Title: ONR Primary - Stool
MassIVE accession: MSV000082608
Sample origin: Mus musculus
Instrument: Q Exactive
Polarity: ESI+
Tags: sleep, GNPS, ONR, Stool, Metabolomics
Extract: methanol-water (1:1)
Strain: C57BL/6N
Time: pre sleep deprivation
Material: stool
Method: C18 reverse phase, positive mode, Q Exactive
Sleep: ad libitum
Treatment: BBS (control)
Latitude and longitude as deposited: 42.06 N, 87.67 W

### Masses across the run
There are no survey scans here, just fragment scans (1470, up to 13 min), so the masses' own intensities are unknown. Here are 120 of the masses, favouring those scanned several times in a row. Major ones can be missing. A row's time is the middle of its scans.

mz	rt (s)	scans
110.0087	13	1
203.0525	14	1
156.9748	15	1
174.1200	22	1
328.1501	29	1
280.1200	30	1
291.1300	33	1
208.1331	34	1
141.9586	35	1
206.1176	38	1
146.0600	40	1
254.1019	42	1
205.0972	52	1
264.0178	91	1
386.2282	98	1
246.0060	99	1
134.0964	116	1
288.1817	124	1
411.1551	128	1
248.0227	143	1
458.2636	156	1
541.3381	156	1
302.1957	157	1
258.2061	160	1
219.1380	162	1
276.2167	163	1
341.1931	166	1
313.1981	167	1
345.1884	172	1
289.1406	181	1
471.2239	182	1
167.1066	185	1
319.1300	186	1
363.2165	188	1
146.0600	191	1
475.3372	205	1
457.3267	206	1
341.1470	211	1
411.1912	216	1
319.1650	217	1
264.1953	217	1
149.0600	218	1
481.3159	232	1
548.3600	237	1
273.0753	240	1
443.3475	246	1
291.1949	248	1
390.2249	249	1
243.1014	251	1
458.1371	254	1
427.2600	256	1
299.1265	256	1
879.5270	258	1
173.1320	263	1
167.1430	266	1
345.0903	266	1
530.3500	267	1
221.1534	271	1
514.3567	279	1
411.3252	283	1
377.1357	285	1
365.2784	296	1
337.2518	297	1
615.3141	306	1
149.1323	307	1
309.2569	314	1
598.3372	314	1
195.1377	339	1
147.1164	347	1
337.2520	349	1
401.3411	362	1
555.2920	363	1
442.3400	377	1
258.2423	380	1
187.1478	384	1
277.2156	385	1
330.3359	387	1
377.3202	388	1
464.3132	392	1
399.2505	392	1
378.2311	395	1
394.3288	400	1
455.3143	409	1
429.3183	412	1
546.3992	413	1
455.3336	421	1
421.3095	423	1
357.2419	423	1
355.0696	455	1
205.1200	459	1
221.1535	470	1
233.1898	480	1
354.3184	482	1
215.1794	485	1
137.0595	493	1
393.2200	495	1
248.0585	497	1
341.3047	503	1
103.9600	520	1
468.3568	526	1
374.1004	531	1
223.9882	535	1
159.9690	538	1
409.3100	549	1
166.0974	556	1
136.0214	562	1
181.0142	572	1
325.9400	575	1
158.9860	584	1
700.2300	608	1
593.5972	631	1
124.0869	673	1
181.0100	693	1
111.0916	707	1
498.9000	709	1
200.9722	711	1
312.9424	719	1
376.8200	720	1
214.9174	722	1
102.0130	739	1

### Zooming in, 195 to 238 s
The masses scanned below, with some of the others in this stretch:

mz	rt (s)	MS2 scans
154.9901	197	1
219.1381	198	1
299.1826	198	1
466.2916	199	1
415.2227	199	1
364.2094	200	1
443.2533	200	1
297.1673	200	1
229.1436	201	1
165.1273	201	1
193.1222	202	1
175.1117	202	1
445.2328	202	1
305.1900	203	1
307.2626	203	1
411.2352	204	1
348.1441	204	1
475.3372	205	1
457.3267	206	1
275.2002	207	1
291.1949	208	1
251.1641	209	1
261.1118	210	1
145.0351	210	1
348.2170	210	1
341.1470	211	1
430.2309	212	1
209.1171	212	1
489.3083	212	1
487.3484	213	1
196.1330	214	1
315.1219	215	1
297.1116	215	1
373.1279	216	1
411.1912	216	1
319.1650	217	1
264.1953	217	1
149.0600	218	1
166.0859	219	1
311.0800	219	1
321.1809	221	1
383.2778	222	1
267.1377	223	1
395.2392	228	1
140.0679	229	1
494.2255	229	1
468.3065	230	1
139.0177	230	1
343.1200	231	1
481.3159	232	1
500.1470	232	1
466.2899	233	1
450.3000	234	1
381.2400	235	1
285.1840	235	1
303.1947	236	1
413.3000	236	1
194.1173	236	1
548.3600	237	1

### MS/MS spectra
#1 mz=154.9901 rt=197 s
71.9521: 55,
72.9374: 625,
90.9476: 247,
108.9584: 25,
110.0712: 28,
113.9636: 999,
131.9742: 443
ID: Reads as inorganic or metal-containing ion.

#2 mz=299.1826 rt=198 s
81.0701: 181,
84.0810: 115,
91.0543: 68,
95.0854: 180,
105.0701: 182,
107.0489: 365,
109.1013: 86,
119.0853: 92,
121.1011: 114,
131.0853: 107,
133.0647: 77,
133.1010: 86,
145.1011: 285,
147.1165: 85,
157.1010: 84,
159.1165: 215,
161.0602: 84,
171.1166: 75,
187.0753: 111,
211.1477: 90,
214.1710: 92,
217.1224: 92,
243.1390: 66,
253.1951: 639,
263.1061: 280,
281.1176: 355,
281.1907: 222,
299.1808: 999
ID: By mass alone: 171.1166 C13H15+, 159.1165 C12H15+, 157.1010 C12H13+, 147.1165 C11H15+, 145.1011 C11H13+, 133.1010 C10H13+, 131.0853 C10H11+, 121.1011 C9H13+, 119.0853 C9H11+, 109.1013 C8H13+, 105.0701 C8H9+, 95.0854 C7H11+, 91.0543 C7H7+, 84.0810 C5H10N+, 81.0701 C6H9+. Often a marker: 84.0810 (lysine or pipecolate immonium); isomers are possible. Formula: undetermined. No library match.

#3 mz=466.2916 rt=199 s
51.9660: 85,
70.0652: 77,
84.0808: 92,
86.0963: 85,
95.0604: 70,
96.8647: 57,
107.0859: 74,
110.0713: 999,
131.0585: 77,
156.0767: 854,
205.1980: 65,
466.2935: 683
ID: Best ion formula, uncertain: C24H40N3O6+.
Annotated peaks: 70.0652 C4H8N+; 84.0808 C5H10N+; 86.0963 C5H12N+; 95.0604 C5H7N2+; 107.0859 C8H11+; 110.0713 C5H8N3+; 156.0767 C6H10N3O2+; 466.2935 C24H40N3O6+ precursor

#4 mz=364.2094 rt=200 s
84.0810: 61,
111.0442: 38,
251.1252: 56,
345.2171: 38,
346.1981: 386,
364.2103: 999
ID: Best ion formula, uncertain: C18H31NNaO5+.
Annotated peaks: 84.0810 C5H10N+; 111.0442 C6H7O2+; 251.1252 C12H20NaO4+; 346.1981 C18H29NNaO4+ loss of H2O; 364.2103 C18H31NNaO5+ precursor

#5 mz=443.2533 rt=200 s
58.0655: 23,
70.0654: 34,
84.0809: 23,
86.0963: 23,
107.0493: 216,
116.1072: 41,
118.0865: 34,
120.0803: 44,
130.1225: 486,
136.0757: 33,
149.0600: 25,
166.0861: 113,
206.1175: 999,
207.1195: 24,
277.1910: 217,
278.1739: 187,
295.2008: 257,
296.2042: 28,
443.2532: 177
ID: Likely formula C25H34N2O5 ([M+H]+, ion C25H35N2O5+).
Candidates for C25H34N2O5 [M+H]+, with the chance of each: O=C(CCc1ccc(O)cc1)NCCCN(CCCCO)C(=O)CCc1ccc(O)cc1 (in silico), p=18%; none of these, p=82%
Annotated peaks: 107.0493 C7H7O+; 116.1072 C6H14NO+; 120.0803 C8H10N+; 130.1225 C7H16NO+; 166.0861 C9H12NO2+; 206.1175 C12H16NO2+; 277.1910 C16H25N2O2+; 278.1739 C16H24NO3+; 295.2008 C16H27N2O3+; 443.2532 C25H35N2O5+ precursor

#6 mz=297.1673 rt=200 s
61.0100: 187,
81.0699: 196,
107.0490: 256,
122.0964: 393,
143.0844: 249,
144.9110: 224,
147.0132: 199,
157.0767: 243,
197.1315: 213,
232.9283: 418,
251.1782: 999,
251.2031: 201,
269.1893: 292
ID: Reads as inorganic or metal-containing ion. This scan alone may not settle the call.

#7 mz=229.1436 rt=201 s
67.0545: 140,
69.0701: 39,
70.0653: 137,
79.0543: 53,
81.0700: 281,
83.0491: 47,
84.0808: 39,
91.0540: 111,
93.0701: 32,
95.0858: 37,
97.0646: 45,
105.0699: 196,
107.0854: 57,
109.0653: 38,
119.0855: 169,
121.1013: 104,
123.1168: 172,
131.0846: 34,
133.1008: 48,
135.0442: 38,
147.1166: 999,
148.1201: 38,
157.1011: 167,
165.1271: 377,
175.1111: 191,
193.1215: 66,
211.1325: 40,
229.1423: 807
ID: Mass differences fit 3 H2O to 175.1111, CH2O2 + H2O to 165.1271. By mass alone: 123.1168 C9H15+, 121.1013 C9H13+, 107.0854 C8H11+, 81.0700 C6H9+, 79.0543 C6H7+, 70.0653 C4H8N+, 67.0545 C5H7+. Formula: undetermined. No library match.

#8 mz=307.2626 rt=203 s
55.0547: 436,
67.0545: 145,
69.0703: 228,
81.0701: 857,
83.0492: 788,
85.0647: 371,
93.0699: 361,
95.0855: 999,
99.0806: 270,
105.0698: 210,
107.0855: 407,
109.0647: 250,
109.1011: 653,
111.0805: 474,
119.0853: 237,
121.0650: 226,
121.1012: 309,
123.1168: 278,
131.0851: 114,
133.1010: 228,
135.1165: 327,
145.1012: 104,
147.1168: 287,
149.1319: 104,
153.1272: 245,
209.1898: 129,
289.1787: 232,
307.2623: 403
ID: Likely formula C20H34O2 ([M+H]+, ion C20H35O2+).
Annotated peaks: 55.0547 C4H7+; 67.0545 C5H7+; 69.0703 C5H9+; 81.0701 C6H9+; 83.0492 C5H7O+; 85.0647 C5H9O+; 93.0699 C7H9+; 95.0855 C7H11+; 99.0806 C6H11O+; 105.0698 C8H9+; 107.0855 C8H11+; 109.0647 C7H9O+; 109.1011 C8H13+; 111.0805 C7H11O+; 119.0853 C9H11+; 121.0650 C8H9O+; 121.1012 C9H13+; 123.1168 C9H15+; 131.0851 C10H11+; 133.1010 C10H13+; 135.1165 C10H15+; 145.1012 C11H13+; 147.1168 C11H15+; 149.1319 C11H17+; 153.1272 C10H17O+; 209.1898 C14H25O+ loss of C6H10O; 307.2623 C20H35O2+ precursor

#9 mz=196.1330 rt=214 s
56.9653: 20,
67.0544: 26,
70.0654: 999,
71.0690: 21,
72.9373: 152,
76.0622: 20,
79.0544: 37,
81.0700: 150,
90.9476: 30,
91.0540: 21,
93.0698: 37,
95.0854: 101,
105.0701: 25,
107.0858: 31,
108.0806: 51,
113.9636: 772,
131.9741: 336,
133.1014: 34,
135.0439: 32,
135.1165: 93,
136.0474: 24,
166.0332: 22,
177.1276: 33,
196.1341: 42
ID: Ion formula C11H18NO2+; adduct and structure open.

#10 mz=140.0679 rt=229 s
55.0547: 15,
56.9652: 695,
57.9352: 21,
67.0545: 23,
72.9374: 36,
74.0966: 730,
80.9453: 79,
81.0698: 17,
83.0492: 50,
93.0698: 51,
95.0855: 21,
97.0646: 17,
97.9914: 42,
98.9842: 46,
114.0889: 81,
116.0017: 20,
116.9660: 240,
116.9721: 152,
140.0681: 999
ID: Best ion formula, uncertain: C5H11NNaO2+. The call may need more than this one scan. Much of the strong signal is not assigned to this ion.

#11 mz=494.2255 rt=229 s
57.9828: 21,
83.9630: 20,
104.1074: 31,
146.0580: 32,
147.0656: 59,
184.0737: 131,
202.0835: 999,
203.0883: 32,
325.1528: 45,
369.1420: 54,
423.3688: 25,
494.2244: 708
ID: Candidate ion formulas, none certain: C25H33N3NaO6+, score 0.17. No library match.

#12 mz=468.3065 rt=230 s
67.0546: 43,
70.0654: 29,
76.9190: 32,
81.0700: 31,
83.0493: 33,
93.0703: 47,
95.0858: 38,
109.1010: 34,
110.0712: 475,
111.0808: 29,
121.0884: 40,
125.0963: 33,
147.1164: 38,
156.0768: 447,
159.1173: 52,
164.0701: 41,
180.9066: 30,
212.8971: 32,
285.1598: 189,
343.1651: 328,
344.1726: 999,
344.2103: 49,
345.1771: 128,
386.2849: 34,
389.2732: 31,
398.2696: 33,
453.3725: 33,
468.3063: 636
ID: Ion formula C24H42N3O6+; adduct and structure open. This scan alone may not settle the call.

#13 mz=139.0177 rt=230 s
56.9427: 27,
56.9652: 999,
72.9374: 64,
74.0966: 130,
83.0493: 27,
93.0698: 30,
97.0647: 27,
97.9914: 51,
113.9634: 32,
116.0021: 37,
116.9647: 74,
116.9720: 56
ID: Reads as inorganic or metal-containing ion.

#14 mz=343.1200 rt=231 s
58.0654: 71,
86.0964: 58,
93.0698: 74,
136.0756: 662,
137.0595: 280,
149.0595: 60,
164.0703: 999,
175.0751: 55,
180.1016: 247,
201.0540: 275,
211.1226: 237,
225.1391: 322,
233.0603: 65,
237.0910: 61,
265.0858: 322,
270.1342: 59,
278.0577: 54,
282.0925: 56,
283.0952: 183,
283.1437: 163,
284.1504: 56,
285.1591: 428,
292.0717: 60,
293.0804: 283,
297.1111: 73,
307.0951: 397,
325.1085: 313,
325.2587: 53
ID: Mass differences fit H2O to 325.1085. By mass alone: 136.0756 C8H10NO+, 93.0698 C7H9+, 86.0964 C5H12N+, 58.0654 C3H8N+. Often a marker: 136.0756 (tyrosine immonium); isomers are possible. Formula: undetermined. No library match.

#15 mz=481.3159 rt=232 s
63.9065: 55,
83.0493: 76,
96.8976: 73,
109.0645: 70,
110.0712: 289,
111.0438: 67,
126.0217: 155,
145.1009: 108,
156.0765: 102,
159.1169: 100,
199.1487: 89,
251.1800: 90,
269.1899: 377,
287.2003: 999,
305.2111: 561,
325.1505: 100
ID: Likely formula C27H44O7 ([M+H]+, ion C27H45O7+).
Annotated peaks: 83.0493 C5H7O+; 109.0645 C7H9O+; 111.0438 C6H7O2+; 145.1009 C11H13+; 159.1169 C12H15+; 199.1487 C15H19+; 251.1800 C19H23+; 287.2003 C19H27O2+; 305.2111 C19H29O3+

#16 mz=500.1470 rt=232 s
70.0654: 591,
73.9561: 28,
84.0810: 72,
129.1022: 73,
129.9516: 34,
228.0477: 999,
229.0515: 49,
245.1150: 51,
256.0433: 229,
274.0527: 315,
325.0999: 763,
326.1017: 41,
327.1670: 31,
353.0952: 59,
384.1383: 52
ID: By mass alone: 129.1022 C6H13N2O+, 84.0810 C5H10N+, 70.0654 C4H8N+. Often a marker: 70.0654 (proline immonium); isomers are possible. Formula: undetermined. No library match.

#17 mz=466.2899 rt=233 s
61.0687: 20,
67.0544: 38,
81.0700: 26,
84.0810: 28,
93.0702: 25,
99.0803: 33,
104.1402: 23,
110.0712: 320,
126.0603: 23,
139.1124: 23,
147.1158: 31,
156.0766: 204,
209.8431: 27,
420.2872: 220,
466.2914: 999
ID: Best ion formula, uncertain: C24H40N3O6+.
Annotated peaks: 67.0544 C5H7+; 81.0700 C6H9+; 84.0810 C5H10N+; 93.0702 C7H9+; 99.0803 C6H11O+; 110.0712 C5H8N3+; 139.1124 C9H15O+; 147.1158 C11H15+; 156.0766 C6H10N3O2+; 420.2872 C23H38N3O4+ loss of CH2O2; 466.2914 C24H40N3O6+ precursor

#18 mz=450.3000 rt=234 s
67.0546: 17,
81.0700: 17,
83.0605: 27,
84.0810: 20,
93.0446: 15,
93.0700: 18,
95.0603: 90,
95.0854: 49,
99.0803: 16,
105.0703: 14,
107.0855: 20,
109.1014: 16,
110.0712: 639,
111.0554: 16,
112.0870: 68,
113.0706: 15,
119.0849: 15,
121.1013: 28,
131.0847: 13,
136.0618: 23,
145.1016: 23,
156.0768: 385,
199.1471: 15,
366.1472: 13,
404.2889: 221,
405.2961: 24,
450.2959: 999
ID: By mass alone: 156.0768 C6H10N3O2+, 112.0870 C5H10N3+, 110.0712 C5H8N3+, 95.0854 C7H11+, 95.0603 C5H7N2+. Often a marker: 110.0712 (histidine immonium); isomers are possible. Formula: undetermined. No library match.

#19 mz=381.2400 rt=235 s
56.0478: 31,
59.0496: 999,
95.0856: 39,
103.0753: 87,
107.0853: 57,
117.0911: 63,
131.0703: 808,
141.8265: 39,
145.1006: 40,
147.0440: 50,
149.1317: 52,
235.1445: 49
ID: Candidate ion formulas, none certain: C18H38O6P+, score 0.67; C23H34NaO3+, score 0.08. The first would be C18H37O6P as [M+H]+. Under C18H38O6P+: assigned ions: 149.1317 C11H17+, 147.0440 C9H7O2+, 131.0703 C6H11O3+, 117.0911 C6H13O2+, 107.0853 C8H11+, 103.0753 C5H11O2+, 59.0496 C3H7O+. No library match.

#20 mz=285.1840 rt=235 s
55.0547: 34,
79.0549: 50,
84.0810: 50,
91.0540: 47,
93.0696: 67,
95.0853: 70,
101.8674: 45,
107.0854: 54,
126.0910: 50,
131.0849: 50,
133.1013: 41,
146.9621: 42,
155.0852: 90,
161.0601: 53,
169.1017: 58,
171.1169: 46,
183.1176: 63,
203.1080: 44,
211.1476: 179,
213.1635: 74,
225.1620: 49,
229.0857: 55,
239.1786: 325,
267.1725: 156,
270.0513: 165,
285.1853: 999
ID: Mass differences fit H2O to 267.1725, CH2O2 to 239.1786, C2H4O2 to 225.1620. By mass alone: 171.1169 C13H15+, 169.1017 C13H13+, 155.0852 C12H11+, 133.1013 C10H13+, 131.0849 C10H11+, 107.0854 C8H11+, 95.0853 C7H11+, 93.0696 C7H9+, 91.0540 C7H7+, 84.0810 C5H10N+, 79.0549 C6H7+, 55.0547 C4H7+. Often a marker: 84.0810 (lysine or pipecolate immonium); isomers are possible. Formula: undetermined. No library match.

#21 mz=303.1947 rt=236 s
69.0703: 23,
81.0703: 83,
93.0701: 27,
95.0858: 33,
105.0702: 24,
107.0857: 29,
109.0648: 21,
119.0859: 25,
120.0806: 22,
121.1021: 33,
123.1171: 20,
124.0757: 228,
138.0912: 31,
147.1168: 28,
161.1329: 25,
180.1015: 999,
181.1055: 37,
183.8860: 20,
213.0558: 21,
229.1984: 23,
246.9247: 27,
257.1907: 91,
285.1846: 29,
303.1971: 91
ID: Ion formula C19H27O3+; adduct and structure open. This scan alone may not settle the call. Much of the strong signal is not assigned to this ion.

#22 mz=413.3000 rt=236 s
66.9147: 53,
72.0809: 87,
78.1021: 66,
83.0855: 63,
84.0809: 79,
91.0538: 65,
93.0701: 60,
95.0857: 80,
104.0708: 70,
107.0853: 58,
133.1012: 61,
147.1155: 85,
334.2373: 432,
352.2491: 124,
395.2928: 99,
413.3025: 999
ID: Best ion formula, uncertain: C22H41N2O5+. This scan alone may not settle the call.
Annotated peaks: 72.0809 C4H10N+; 83.0855 C6H11+; 84.0809 C5H10N+; 91.0538 C7H7+; 93.0701 C7H9+; 95.0857 C7H11+; 104.0708 C4H10NO2+; 107.0853 C8H11+; 133.1012 C10H13+; 334.2373 C20H32NO3+; 352.2491 C20H34NO4+ loss of C2H7NO; 413.3025 C22H41N2O5+ precursor

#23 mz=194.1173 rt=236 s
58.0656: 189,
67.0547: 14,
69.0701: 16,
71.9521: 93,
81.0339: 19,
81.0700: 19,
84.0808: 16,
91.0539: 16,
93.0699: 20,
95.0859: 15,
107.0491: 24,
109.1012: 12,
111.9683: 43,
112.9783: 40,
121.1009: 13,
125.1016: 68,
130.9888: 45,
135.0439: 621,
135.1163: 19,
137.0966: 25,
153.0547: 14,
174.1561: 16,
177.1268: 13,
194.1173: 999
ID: Likely formula C11H16NO2 ([M]+, ion C11H16NO2+).
Candidates for C11H16NO2 [M]+, with the chance of each: (4-carboxyphenyl)methyl-trimethylazanium, C[N+](C)(C)Cc1ccc(C(=O)O)cc1, p=48%; (3-carboxyphenyl)methyl-trimethylazanium, C[N+](C)(C)Cc1cccc(C(=O)O)c1, p=3%; none of these, p=49%
Annotated peaks: 58.0656 C3H8N+; 135.0439 C8H7O2+ loss of C3H9N; 194.1173 C11H16NO2+ precursor

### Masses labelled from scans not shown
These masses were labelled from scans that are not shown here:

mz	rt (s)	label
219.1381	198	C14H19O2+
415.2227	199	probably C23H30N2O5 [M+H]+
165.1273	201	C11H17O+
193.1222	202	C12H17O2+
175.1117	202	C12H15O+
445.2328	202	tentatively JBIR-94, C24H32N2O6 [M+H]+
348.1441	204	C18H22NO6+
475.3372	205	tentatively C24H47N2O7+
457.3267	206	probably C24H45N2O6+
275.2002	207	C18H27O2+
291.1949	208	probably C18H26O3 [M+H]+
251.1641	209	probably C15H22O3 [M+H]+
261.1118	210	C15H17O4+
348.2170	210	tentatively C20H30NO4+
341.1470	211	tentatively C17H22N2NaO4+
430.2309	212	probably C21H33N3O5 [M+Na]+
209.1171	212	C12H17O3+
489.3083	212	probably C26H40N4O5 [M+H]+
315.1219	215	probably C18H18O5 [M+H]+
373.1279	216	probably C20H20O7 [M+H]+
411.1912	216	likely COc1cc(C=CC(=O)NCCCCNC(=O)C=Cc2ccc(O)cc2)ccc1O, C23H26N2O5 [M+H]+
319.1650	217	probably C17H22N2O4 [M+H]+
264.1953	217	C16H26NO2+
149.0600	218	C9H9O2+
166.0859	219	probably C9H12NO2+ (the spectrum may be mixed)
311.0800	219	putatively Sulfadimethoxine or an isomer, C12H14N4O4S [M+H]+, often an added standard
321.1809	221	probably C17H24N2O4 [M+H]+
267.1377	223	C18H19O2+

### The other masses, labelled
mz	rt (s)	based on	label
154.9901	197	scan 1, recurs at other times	probably an inorganic or metal-containing ion (perhaps background, or a peak's tail)
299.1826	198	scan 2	unlabelled
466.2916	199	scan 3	tentatively C24H40N3O6+
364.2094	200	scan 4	tentatively C18H31NNaO5+
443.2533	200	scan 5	probably C25H34N2O5 [M+H]+
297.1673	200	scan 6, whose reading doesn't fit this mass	unlabelled
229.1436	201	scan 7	unlabelled
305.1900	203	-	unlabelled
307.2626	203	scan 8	probably C20H34O2 [M+H]+
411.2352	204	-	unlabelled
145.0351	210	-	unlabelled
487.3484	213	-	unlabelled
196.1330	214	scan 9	probably C11H18NO2+
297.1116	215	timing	probably [M+H-H2O]+ of the molecule that gives 315.1219 (C18H18O5)
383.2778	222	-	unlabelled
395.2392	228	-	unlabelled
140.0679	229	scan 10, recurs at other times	tentatively C5H11NNaO2+ (the spectrum may be mixed) (perhaps background, or a peak's tail)
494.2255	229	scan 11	unlabelled
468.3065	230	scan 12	probably C24H42N3O6+
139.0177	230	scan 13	probably an inorganic or metal-containing ion
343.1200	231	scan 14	unlabelled
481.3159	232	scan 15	probably C27H44O7 [M+H]+
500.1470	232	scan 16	unlabelled
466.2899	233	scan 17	tentatively C24H40N3O6+
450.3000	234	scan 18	unlabelled
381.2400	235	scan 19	unlabelled
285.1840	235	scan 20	unlabelled
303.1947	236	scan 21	probably C19H27O3+ (the spectrum may be mixed)
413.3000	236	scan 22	tentatively C22H41N2O5+
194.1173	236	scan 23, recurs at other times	probably C11H16NO2 [M]+ (perhaps background, or a peak's tail)
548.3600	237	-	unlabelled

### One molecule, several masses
- At 215 s, 2 masses probably come from one molecule, C18H18O5: 315.1219 [M+H]+ and 297.1116 [M+H-H2O]+.